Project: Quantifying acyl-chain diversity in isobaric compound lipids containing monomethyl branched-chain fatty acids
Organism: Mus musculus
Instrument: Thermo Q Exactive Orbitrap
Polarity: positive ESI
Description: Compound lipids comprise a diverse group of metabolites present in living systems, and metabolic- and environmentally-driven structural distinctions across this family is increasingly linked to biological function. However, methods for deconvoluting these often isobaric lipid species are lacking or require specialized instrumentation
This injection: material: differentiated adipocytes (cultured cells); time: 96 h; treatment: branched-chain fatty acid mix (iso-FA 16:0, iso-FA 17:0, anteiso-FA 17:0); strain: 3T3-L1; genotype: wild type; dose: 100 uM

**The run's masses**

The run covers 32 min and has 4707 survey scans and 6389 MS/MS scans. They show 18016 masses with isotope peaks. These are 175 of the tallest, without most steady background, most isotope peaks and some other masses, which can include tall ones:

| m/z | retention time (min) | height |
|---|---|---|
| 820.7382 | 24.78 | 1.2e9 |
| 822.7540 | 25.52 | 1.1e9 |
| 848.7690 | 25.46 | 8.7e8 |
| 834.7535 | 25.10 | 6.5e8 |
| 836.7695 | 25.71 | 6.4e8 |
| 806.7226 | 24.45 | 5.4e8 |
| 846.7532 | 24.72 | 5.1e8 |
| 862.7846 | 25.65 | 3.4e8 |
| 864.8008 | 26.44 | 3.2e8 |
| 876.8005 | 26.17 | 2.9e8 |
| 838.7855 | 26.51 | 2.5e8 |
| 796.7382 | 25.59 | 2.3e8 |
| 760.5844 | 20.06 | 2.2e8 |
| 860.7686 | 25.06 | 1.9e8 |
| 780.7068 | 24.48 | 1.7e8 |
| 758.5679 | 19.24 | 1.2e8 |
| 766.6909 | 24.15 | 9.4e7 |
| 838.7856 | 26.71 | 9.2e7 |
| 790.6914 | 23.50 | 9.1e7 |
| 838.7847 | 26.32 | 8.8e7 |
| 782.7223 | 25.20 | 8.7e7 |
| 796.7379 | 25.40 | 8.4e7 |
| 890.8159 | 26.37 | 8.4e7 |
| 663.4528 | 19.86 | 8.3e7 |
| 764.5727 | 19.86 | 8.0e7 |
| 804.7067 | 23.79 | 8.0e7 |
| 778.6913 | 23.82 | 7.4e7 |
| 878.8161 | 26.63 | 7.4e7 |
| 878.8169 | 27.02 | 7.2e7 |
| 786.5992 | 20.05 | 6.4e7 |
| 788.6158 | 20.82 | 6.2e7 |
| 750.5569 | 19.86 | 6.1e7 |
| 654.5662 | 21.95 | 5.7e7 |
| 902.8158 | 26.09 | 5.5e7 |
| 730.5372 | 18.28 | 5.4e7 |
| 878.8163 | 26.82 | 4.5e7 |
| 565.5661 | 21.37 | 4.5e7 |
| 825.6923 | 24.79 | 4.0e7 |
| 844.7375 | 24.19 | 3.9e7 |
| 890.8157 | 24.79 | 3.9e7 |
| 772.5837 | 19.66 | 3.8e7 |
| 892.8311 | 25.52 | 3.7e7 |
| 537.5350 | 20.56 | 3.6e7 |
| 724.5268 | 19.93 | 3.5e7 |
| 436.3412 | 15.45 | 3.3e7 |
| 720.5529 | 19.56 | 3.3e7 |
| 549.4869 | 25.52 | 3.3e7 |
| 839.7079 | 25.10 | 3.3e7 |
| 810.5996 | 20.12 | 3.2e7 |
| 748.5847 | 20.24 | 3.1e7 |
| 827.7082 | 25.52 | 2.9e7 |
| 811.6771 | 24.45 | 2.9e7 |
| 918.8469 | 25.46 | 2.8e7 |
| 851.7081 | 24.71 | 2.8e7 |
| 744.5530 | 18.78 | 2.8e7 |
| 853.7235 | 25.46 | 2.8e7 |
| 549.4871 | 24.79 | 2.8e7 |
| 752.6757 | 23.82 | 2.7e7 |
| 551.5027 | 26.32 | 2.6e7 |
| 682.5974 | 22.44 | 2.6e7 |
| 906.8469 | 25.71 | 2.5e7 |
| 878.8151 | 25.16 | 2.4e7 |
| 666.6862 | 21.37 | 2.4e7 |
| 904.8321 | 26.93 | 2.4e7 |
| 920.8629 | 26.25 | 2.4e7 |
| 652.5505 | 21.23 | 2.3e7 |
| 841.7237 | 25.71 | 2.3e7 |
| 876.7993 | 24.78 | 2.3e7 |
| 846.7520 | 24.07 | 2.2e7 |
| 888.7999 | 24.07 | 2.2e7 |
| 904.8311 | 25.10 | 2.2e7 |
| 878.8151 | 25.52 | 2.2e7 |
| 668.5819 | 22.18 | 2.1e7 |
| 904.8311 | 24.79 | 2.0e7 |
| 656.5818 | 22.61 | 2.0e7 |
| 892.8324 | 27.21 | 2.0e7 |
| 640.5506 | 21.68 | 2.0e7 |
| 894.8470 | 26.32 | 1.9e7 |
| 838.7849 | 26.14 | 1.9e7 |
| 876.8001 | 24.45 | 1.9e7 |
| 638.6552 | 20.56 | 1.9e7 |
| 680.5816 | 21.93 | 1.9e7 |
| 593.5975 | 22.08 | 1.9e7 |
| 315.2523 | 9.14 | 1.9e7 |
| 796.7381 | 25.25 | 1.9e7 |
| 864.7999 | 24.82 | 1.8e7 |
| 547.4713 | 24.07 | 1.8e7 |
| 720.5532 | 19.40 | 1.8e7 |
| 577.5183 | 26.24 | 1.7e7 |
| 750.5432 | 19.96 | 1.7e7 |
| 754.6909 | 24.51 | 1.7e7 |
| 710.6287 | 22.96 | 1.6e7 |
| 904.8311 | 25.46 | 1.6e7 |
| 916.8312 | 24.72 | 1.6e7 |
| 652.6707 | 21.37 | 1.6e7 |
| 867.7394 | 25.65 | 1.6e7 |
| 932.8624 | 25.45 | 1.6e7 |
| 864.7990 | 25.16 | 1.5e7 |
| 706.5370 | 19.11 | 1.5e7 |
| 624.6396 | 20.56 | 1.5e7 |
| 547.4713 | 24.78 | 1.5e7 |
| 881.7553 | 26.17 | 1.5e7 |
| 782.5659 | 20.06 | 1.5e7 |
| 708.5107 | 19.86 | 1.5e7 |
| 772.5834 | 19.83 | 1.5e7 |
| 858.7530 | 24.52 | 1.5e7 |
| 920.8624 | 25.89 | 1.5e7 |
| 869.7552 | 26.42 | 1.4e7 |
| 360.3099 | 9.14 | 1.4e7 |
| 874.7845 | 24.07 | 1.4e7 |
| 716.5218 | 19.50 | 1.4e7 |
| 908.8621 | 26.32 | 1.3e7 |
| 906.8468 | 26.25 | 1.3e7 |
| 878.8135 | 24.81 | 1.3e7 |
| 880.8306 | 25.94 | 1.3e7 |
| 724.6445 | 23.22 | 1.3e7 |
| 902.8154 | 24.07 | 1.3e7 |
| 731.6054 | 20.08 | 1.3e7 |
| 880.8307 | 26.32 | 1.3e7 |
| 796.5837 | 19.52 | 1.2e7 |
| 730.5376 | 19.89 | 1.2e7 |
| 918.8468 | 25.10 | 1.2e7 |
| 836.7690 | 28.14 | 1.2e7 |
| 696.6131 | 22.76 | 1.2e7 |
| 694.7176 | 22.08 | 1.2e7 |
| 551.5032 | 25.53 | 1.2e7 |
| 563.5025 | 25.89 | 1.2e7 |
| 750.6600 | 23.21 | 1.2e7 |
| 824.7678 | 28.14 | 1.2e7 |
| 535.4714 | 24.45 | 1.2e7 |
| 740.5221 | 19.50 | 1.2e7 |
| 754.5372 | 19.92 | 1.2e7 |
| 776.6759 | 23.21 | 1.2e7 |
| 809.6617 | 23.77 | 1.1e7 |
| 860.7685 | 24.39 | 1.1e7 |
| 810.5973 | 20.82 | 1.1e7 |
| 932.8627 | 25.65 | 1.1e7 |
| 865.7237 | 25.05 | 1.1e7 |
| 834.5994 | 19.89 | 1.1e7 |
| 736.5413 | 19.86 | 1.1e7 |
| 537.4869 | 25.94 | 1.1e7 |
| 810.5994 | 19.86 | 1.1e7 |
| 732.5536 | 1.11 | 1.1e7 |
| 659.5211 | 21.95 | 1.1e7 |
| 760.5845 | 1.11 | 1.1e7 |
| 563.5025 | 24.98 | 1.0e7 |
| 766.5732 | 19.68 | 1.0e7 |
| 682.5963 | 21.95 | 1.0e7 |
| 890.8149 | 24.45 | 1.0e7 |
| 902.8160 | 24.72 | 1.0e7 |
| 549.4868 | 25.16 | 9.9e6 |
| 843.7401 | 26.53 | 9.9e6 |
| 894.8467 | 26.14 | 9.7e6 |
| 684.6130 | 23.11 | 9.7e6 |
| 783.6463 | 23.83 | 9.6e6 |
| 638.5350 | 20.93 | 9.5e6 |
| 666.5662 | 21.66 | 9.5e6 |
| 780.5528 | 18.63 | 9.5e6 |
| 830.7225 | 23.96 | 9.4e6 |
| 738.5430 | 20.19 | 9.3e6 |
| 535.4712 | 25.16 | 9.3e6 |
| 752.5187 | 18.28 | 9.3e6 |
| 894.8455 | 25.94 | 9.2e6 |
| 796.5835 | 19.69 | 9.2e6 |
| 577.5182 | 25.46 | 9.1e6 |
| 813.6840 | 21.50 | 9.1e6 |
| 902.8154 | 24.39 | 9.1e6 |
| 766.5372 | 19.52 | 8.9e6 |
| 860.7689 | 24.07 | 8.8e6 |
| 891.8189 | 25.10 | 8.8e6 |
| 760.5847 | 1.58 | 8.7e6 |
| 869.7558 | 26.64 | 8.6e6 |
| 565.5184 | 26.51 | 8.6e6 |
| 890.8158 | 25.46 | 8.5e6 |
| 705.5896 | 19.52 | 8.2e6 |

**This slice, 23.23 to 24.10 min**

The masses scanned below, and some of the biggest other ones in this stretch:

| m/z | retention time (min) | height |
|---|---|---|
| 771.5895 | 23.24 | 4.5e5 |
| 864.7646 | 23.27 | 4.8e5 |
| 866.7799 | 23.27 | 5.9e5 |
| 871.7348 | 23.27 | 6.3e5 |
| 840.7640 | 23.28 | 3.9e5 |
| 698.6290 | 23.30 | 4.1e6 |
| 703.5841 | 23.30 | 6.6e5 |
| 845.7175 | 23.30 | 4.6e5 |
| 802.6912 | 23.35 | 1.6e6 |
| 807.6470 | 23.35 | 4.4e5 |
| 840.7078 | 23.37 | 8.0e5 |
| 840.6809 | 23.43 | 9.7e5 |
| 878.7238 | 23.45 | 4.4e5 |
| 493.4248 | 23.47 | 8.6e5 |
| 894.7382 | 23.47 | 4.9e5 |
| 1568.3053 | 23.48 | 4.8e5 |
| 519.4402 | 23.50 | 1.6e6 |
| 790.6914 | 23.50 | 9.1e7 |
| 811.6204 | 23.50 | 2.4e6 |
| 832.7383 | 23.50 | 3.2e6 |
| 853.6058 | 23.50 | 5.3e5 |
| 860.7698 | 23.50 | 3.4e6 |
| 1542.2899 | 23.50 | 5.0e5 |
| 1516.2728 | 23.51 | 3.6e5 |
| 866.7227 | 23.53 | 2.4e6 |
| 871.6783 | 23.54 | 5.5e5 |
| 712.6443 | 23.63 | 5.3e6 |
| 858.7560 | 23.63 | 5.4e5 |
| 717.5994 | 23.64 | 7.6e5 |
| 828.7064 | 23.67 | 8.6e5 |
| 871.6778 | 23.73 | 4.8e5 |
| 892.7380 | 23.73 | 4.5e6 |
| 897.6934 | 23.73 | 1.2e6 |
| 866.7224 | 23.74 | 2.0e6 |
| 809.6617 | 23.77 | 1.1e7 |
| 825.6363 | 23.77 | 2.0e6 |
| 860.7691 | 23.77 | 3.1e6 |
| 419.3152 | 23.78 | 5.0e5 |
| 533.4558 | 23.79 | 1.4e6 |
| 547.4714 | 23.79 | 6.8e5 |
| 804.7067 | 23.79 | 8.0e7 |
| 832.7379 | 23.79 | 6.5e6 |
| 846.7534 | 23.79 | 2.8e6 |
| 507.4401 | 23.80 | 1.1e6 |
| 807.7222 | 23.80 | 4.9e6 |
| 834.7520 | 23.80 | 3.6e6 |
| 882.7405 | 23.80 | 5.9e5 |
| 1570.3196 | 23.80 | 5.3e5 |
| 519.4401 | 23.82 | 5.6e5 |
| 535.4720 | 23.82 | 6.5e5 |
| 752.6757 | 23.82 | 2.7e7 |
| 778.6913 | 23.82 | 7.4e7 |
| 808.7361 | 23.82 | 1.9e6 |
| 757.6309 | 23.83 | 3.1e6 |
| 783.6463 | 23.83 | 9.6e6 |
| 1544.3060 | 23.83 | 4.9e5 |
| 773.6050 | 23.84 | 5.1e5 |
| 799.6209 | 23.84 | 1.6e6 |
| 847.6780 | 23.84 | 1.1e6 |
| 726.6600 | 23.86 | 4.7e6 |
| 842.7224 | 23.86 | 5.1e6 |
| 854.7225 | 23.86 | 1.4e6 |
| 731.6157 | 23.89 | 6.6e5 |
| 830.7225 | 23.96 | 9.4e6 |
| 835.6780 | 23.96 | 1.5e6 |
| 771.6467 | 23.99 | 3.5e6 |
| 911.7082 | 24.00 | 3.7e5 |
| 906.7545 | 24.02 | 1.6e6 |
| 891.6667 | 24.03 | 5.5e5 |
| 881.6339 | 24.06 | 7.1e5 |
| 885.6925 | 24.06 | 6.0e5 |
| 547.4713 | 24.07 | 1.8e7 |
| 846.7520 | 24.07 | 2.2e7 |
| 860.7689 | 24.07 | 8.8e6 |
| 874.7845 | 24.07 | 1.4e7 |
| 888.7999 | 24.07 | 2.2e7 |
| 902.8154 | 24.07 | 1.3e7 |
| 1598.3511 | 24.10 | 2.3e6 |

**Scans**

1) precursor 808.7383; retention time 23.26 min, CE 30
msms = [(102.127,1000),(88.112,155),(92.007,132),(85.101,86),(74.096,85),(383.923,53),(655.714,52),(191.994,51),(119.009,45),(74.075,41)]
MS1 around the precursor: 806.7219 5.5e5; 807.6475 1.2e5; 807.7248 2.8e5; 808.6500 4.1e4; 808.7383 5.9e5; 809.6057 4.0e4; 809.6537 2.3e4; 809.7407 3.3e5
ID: Ion formula probably C50H98NO6+.

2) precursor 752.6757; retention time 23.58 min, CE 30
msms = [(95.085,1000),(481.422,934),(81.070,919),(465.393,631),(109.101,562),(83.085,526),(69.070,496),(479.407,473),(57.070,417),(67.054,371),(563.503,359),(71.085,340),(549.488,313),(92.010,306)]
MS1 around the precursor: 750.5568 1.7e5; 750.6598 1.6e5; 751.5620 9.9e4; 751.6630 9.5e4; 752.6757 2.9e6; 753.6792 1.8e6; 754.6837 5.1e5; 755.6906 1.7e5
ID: Ion formula C46H90NO6+; adduct and structure open. Likely class: Glycerolipids.

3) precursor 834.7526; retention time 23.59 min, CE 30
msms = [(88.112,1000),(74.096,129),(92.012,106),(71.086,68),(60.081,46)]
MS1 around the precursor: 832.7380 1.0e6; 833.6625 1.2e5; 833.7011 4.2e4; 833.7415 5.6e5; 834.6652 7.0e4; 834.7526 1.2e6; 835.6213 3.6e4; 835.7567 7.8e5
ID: Ion formula probably C52H100NO6+. Likely class: Glycerolipids.

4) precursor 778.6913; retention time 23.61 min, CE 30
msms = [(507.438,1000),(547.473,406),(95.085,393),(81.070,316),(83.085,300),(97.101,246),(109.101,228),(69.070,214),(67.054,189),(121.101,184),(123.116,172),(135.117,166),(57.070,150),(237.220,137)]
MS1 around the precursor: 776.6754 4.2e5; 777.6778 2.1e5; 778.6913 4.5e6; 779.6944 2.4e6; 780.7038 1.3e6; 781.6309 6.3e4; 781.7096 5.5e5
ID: Lipid: TG 45:2 (C48H88O6, [M+NH4]+).

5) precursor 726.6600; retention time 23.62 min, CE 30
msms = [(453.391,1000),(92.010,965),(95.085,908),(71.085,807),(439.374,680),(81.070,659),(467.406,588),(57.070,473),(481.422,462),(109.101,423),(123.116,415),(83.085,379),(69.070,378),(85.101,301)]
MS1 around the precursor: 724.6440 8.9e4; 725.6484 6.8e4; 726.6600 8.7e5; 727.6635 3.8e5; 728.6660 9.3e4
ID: triacylglycerol; TG 41:0; C44H84O6; [M+NH4]+. Only the total of carbons and double bonds is known.

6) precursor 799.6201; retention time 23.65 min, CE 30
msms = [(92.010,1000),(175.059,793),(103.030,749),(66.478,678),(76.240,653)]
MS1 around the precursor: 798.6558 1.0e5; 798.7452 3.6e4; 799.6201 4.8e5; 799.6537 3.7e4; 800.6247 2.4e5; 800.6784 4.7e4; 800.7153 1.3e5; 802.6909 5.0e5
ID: Appears at about the same time as scan 4, and together they fit one molecule, C48H88O6, as [M+NH4]+ there and [M+K]+ here. That would make the ion C48H88KO6+.

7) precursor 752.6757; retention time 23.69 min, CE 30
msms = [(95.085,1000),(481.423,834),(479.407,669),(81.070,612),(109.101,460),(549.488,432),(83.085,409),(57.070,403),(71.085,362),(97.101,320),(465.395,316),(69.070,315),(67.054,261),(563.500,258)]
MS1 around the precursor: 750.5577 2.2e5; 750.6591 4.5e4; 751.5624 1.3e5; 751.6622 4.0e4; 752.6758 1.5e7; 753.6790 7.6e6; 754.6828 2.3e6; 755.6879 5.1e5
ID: [M+NH4]+ of TG 43:1, C46H86O6 (rule-based lipid annotation). Sum composition; the individual chains are not resolved.

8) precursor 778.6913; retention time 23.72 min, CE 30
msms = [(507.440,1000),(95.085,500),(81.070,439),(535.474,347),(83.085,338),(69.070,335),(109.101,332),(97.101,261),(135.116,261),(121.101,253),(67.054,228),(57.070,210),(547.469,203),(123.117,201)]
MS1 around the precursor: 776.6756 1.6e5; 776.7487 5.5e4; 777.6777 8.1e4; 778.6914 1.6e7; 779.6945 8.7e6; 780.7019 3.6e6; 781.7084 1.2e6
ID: [M+NH4]+ of TG 45:2, C48H88O6 (rule-based lipid annotation). Only the total of carbons and double bonds is known.

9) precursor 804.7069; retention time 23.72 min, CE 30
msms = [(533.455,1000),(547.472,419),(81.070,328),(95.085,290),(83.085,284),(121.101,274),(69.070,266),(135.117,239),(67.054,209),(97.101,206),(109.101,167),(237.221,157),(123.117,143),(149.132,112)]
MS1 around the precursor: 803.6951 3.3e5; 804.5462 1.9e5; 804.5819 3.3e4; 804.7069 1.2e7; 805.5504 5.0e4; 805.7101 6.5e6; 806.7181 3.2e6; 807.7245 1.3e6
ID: Lipid: TG 47:3 (C50H90O6, [M+NH4]+).

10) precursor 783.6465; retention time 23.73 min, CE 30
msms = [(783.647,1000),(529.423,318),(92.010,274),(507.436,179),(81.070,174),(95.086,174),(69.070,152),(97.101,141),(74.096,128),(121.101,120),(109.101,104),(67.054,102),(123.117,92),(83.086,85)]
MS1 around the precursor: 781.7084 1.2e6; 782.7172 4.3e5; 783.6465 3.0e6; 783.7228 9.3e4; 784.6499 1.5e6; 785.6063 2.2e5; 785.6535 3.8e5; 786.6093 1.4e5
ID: Appears at about the same time as scan 4, and the two masses fit one molecule, C48H88O6, as [M+NH4]+ there and [M+Na]+ here. The ion is then C48H88NaO6+.

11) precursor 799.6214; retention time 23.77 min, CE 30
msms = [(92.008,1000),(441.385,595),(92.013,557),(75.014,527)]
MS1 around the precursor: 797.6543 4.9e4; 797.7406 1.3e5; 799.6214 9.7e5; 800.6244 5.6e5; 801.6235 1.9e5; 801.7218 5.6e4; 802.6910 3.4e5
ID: Comes out with scan 4, and together they fit one molecule, C48H88O6, as [M+NH4]+ there and [M+K]+ here. So this ion is probably C48H88KO6+.

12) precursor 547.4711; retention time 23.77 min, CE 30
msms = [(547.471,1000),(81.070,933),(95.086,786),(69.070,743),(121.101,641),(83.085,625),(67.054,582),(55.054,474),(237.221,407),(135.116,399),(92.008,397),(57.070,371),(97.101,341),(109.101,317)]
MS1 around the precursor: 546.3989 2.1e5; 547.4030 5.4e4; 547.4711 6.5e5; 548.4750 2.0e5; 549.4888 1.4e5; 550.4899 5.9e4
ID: Ion C35H63O4+, likely [M+H-H2O]+ of C35H64O5; structure open. Likely class: Glycerolipids.

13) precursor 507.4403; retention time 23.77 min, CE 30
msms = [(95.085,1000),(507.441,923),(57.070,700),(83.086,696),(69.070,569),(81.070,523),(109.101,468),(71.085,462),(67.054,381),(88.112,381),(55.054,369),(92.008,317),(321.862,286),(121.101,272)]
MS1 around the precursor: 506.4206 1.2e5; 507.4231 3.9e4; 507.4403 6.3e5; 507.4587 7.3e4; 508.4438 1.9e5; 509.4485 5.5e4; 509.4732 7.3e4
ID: Elutes with scan 8, which has this ion among its fragments, so it may be a piece formed before the scan. From this scan alone: Ion formula C32H59O4+; adduct and structure open. Possibly formed in the source.

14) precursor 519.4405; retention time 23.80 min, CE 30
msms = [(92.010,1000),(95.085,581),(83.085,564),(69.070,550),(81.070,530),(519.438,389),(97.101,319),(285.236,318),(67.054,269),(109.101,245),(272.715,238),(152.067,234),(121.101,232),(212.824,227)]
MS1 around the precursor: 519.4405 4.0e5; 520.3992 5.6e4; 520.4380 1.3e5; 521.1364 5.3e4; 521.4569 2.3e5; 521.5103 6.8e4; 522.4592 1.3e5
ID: Ion formula probably C33H59O4+.

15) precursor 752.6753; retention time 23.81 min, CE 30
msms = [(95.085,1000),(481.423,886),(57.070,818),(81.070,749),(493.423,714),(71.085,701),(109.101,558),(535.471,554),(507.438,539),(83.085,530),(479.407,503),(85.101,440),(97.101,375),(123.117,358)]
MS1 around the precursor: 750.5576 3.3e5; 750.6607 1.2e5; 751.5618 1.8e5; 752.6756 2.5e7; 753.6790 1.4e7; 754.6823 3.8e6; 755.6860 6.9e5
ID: [M+NH4]+ of TG 43:1, C46H86O6 (rule-based lipid annotation).

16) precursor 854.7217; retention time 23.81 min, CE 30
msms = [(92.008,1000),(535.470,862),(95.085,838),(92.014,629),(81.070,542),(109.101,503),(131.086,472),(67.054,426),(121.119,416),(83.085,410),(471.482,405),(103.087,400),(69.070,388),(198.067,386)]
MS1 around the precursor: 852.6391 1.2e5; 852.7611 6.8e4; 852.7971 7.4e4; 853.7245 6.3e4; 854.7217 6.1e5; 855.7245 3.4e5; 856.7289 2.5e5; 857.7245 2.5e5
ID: Ion formula probably C54H96NO6+.

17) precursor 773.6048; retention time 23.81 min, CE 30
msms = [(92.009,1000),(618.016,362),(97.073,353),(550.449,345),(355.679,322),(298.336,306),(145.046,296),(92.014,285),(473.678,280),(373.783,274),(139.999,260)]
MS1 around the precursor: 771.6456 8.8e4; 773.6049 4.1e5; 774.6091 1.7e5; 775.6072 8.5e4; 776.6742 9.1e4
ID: Appears at about the same time as scan 7, and the two masses fit one molecule, C46H86O6, as [M+NH4]+ there and [M+K]+ here. The ion is then C46H86KO6+.

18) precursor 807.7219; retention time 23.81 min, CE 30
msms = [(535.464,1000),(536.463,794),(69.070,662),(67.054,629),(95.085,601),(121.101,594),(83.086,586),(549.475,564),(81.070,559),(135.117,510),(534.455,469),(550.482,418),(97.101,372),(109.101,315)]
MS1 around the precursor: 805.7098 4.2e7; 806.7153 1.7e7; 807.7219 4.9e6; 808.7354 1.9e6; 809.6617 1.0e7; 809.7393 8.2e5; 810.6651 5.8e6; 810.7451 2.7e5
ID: Small ions: 121.101 C9H13+, 95.085 C7H11+, 83.086 C6H11+, 69.070 C5H9+, 67.054 C5H7+.

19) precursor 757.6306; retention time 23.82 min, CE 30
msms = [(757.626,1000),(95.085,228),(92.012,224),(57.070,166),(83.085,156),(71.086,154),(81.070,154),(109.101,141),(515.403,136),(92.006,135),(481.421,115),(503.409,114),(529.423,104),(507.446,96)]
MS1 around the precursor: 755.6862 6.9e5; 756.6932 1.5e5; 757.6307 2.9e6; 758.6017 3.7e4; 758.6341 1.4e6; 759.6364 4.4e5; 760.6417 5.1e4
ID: Comes out with scan 7, and the two masses fit one molecule, C46H86O6, as [M+NH4]+ there and [M+Na]+ here. So this ion is probably C46H86NaO6+.

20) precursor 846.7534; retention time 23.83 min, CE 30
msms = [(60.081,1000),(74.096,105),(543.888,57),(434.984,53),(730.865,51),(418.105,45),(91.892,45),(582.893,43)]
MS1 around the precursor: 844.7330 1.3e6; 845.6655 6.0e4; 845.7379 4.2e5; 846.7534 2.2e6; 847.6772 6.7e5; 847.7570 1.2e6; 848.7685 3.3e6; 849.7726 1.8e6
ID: Ion formula probably C53H100NO6+. This scan alone may not settle the call.

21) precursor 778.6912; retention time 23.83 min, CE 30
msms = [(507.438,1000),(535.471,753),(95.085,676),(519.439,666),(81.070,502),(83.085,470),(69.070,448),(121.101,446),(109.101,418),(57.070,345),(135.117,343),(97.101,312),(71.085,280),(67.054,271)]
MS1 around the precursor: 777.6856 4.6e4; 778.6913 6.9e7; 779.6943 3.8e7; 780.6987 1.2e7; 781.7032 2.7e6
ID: Level 3: TG 45:2 | C48H88O6 | [M+NH4]+. Only the total of carbons and double bonds is known.

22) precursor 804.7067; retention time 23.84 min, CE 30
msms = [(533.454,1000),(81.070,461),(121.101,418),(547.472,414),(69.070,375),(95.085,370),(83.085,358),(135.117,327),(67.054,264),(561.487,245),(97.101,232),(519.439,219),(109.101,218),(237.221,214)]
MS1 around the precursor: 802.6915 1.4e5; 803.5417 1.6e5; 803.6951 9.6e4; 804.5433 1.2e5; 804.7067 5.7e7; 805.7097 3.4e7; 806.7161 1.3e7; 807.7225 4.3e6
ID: triacylglycerol; TG 47:3; C50H90O6; [M+NH4]+. Only the total of carbons and double bonds is known.

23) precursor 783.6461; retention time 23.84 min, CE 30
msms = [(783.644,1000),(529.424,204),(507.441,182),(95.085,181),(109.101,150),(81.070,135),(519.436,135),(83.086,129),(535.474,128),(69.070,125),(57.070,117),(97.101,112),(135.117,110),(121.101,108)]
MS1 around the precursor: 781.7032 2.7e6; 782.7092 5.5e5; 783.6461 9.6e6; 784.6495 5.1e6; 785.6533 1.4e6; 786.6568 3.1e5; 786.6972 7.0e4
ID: This mass peaks at the same time as that of scan 4, and together they fit one molecule, C48H88O6, as [M+NH4]+ there and [M+Na]+ here. That would make the ion C48H88NaO6+.

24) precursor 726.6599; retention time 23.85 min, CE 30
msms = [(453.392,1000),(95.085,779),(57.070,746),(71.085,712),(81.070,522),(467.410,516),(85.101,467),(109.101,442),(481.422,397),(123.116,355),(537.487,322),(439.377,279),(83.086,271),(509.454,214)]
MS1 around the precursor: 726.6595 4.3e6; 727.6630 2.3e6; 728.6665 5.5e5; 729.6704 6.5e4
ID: triacylglycerol; TG 41:0; C44H84O6; [M+NH4]+. Sum composition; the individual chains are not resolved.

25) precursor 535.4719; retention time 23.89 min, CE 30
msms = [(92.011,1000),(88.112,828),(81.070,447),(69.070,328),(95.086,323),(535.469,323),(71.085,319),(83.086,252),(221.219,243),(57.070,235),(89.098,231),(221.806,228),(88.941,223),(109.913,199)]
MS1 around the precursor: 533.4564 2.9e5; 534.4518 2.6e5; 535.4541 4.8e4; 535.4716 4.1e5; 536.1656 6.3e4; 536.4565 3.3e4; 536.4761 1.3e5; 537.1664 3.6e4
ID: Ion C34H63O4+, likely [M+H-H2O]+ of C34H64O5; structure open. Likely class: Glycerolipids. This scan alone may not settle the call.

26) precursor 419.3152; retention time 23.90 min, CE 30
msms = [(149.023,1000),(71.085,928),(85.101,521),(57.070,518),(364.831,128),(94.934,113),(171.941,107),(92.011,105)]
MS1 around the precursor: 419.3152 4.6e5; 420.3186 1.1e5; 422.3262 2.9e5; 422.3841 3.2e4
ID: Ion C26H43O4+, likely [M+H]+ of C26H42O4; structure open. Likely class: Benzene and substituted derivatives.

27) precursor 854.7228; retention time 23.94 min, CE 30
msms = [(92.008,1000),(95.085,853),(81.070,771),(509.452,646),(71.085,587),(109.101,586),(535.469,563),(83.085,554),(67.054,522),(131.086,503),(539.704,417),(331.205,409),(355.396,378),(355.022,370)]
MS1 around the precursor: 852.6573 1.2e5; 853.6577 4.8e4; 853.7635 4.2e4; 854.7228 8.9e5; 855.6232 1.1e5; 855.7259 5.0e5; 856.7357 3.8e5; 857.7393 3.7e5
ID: Ion formula probably C54H96NO6+.

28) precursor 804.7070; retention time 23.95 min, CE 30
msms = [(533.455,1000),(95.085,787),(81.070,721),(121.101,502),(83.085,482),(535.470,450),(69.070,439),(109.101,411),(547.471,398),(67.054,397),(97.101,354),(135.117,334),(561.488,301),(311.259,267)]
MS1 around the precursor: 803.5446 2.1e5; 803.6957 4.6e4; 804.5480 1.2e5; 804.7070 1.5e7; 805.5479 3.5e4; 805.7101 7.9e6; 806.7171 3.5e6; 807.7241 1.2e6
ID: [M+NH4]+ of TG 47:3, C50H90O6 (rule-based lipid annotation). Sum composition; the individual chains are not resolved.

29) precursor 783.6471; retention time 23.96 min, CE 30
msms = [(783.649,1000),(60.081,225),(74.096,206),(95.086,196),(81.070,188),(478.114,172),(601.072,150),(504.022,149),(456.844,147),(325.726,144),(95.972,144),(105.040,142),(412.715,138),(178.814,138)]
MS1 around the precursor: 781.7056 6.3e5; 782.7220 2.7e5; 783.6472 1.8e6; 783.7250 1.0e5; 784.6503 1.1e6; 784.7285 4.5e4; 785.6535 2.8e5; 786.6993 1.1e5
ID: This mass peaks at the same time as that of scan 4, and together they fit one molecule, C48H88O6, as [M+NH4]+ there and [M+Na]+ here. So this ion is probably C48H88NaO6+.

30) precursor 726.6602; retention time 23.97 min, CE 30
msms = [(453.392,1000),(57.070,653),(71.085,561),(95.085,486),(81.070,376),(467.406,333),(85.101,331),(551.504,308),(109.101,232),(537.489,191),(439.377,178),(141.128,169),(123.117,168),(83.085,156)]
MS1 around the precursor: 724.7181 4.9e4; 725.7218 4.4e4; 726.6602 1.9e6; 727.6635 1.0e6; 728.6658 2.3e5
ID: Level 3: TG 41:0 | C44H84O6 | [M+NH4]+. Sum composition; the individual chains are not resolved.

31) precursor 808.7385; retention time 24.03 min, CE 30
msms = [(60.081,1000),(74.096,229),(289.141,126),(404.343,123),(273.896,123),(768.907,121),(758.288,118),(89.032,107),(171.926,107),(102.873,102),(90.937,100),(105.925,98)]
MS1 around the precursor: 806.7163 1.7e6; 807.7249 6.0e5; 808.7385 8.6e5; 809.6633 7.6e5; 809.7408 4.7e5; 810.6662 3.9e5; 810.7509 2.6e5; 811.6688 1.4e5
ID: Ion formula C50H98NO6+; adduct and structure open.

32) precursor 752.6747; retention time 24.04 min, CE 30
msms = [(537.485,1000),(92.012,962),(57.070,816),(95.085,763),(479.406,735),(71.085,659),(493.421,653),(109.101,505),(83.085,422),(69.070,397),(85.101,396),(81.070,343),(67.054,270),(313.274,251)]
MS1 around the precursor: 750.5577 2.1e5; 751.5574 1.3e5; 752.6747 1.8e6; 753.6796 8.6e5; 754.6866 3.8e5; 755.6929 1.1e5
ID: Ion formula C46H90NO6+; adduct and structure open. Likely class: Glycerolipids.

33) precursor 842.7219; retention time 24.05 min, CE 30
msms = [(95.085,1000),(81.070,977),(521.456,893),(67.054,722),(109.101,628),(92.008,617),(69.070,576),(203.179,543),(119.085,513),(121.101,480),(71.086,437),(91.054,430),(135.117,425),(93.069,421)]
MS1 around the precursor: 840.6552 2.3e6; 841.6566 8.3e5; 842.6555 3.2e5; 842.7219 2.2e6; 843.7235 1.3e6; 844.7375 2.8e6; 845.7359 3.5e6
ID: Ion formula C53H96NO6+; adduct and structure open. Likely class: Glycerolipids.

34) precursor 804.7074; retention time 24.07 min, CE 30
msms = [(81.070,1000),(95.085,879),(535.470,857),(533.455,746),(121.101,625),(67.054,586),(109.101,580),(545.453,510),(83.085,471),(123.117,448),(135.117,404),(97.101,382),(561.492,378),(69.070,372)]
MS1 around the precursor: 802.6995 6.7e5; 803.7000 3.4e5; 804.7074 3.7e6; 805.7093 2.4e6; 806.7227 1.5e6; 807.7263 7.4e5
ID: Lipid: TG 47:3 (C50H90O6, [M+NH4]+). Only the total of carbons and double bonds is known.

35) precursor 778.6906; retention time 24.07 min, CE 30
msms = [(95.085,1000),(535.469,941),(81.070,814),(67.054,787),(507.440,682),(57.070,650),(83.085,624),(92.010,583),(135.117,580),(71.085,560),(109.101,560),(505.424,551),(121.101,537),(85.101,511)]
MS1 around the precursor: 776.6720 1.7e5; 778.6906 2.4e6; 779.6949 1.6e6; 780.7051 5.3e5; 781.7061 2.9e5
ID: triacylglycerol; TG 45:2; C48H88O6; [M+NH4]+.

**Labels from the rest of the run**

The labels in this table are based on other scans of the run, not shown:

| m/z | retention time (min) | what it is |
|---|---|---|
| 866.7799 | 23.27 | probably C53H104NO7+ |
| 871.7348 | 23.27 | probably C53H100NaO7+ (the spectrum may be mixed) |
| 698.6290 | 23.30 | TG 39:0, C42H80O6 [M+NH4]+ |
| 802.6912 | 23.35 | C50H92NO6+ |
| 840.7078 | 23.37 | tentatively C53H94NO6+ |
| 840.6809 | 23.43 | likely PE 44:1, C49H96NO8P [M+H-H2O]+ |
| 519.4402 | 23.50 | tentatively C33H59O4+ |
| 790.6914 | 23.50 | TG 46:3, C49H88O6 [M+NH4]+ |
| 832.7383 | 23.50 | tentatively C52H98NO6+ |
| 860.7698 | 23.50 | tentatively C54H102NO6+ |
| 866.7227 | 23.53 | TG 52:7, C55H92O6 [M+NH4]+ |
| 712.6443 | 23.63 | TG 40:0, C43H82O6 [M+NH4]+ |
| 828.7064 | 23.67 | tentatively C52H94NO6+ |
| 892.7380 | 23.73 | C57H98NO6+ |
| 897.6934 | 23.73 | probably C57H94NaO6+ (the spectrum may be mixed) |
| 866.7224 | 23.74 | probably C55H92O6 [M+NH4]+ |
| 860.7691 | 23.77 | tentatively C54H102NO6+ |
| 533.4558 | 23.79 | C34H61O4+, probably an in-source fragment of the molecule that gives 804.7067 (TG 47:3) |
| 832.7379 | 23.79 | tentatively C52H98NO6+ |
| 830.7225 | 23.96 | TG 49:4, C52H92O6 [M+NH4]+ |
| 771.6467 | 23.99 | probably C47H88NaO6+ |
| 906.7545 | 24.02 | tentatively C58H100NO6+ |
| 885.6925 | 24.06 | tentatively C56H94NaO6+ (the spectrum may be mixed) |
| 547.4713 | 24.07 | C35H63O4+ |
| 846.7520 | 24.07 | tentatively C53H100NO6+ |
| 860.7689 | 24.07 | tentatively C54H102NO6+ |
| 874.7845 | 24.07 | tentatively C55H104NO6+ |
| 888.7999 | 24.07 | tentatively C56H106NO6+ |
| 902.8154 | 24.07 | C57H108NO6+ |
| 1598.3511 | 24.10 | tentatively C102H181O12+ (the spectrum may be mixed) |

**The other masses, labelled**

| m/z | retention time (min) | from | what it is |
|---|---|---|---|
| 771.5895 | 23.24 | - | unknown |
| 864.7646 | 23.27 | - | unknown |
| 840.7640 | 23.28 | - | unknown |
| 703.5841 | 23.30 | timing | probably [M+Na]+ of the molecule that gives 698.6290 (TG 39:0) |
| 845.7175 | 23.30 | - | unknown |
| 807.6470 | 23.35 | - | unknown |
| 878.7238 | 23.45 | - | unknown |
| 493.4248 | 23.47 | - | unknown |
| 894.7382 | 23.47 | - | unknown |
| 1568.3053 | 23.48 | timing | probably [2M+Na]+ of the molecule that gives 790.6914 (TG 46:3) |
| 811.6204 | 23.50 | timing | probably [M+K]+ of the molecule that gives 790.6914 (TG 46:3) |
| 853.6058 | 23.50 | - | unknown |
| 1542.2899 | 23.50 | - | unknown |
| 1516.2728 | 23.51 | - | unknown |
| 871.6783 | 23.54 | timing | probably [M+Na]+ of the molecule that gives 866.7227 (TG 52:7) |
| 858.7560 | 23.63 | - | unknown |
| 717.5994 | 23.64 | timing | probably [M+Na]+ of the molecule that gives 712.6443 (TG 40:0) |
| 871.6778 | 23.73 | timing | probably [M+Na]+ of the molecule that gives 866.7224 (C55H92O6) |
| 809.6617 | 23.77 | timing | probably [M+Na]+ of the molecule that gives 804.7067 (TG 47:3) |
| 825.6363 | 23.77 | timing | probably [M+K]+ of the molecule that gives 804.7067 (TG 47:3) |
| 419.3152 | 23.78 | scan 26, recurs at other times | probably C26H42O4 [M+H]+ (perhaps background, or a peak's tail) |
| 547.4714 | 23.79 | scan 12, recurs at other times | probably C35H64O5 [M+H-H2O]+ (perhaps background, or a peak's tail) |
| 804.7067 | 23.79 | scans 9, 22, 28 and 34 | TG 47:3, C50H90O6 [M+NH4]+ |
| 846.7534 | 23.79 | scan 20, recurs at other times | tentatively C53H100NO6+ (perhaps background, or a peak's tail) |
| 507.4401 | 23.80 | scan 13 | probably C32H59O4+ |
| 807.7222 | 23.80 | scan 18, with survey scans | probably an isotope peak of 804.7067 |
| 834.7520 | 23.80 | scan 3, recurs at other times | tentatively C52H100NO6+ (perhaps background, or a peak's tail) |
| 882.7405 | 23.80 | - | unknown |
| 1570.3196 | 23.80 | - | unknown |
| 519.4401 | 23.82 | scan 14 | tentatively C33H59O4+ |
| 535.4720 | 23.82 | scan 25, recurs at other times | probably C34H64O5 [M+H-H2O]+ (perhaps background, or a peak's tail) |
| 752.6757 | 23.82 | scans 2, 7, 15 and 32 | TG 43:1, C46H86O6 [M+NH4]+ |
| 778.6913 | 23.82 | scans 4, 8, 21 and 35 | TG 45:2, C48H88O6 [M+NH4]+ |
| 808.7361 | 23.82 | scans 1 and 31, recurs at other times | tentatively C50H98NO6+ (perhaps background, or a peak's tail) |
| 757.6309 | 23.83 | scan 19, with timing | probably [M+Na]+ of the molecule that gives 752.6757 (TG 43:1) |
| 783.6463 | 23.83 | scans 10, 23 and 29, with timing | probably [M+Na]+ of the molecule that gives 778.6913 (TG 45:2) |
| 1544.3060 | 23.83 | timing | probably [2M+Na]+ of the molecule that gives 778.6913 (TG 45:2) |
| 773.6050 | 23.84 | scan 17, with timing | probably [M+K]+ of the molecule that gives 752.6757 (TG 43:1) |
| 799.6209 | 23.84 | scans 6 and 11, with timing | probably [M+K]+ of the molecule that gives 778.6913 (TG 45:2) |
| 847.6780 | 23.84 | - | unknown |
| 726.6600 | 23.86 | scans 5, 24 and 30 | TG 41:0, C44H84O6 [M+NH4]+ |
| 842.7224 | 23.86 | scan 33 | C53H96NO6+ |
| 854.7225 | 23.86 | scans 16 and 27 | tentatively C54H96NO6+ |
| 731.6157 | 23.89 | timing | probably [M+Na]+ of the molecule that gives 726.6600 (TG 41:0) |
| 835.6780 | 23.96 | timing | probably [M+Na]+ of the molecule that gives 830.7225 (TG 49:4) |
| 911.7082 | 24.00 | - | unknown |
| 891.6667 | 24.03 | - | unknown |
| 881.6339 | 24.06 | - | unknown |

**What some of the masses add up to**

- At 23.30 min, 2 masses probably come from one molecule, TG 39:0 (C42H80O6): 698.6290 [M+NH4]+ and 703.5841 [M+Na]+.
- At 23.50 min, 3 masses probably come from one molecule, TG 46:3 (C49H88O6): 790.6914 [M+NH4]+, 811.6204 [M+K]+ and 1568.3053 [2M+Na]+.
- At 23.53 min, 2 masses probably come from one molecule, TG 52:7 (C55H92O6): 866.7227 [M+NH4]+ and 871.6783 [M+Na]+.
- At 23.63 min, 2 masses probably come from one molecule, TG 40:0 (C43H82O6): 712.6443 [M+NH4]+ and 717.5994 [M+Na]+.
- At 23.74 min, 2 masses probably come from one molecule, C55H92O6: 866.7224 [M+NH4]+ and 871.6778 [M+Na]+.
- At 23.79 min, 4 masses probably come from one molecule, TG 47:3 (C50H90O6): 804.7067 [M+NH4]+, 809.6617 [M+Na]+, 825.6363 [M+K]+ and 533.4558 fragment.
- At 23.82 min, 4 masses probably come from one molecule, TG 45:2 (C48H88O6): 778.6913 [M+NH4]+, 783.6463 [M+Na]+, 799.6209 [M+K]+ and 1544.3060 [2M+Na]+.
- At 23.82 min, 3 masses probably come from one molecule, TG 43:1 (C46H86O6): 752.6757 [M+NH4]+, 757.6309 [M+Na]+ and 773.6050 [M+K]+.
- At 23.86 min, 2 masses probably come from one molecule, TG 41:0 (C44H84O6): 726.6600 [M+NH4]+ and 731.6157 [M+Na]+.
- At 23.96 min, 2 masses probably come from one molecule, TG 49:4 (C52H92O6): 830.7225 [M+NH4]+ and 835.6780 [M+Na]+.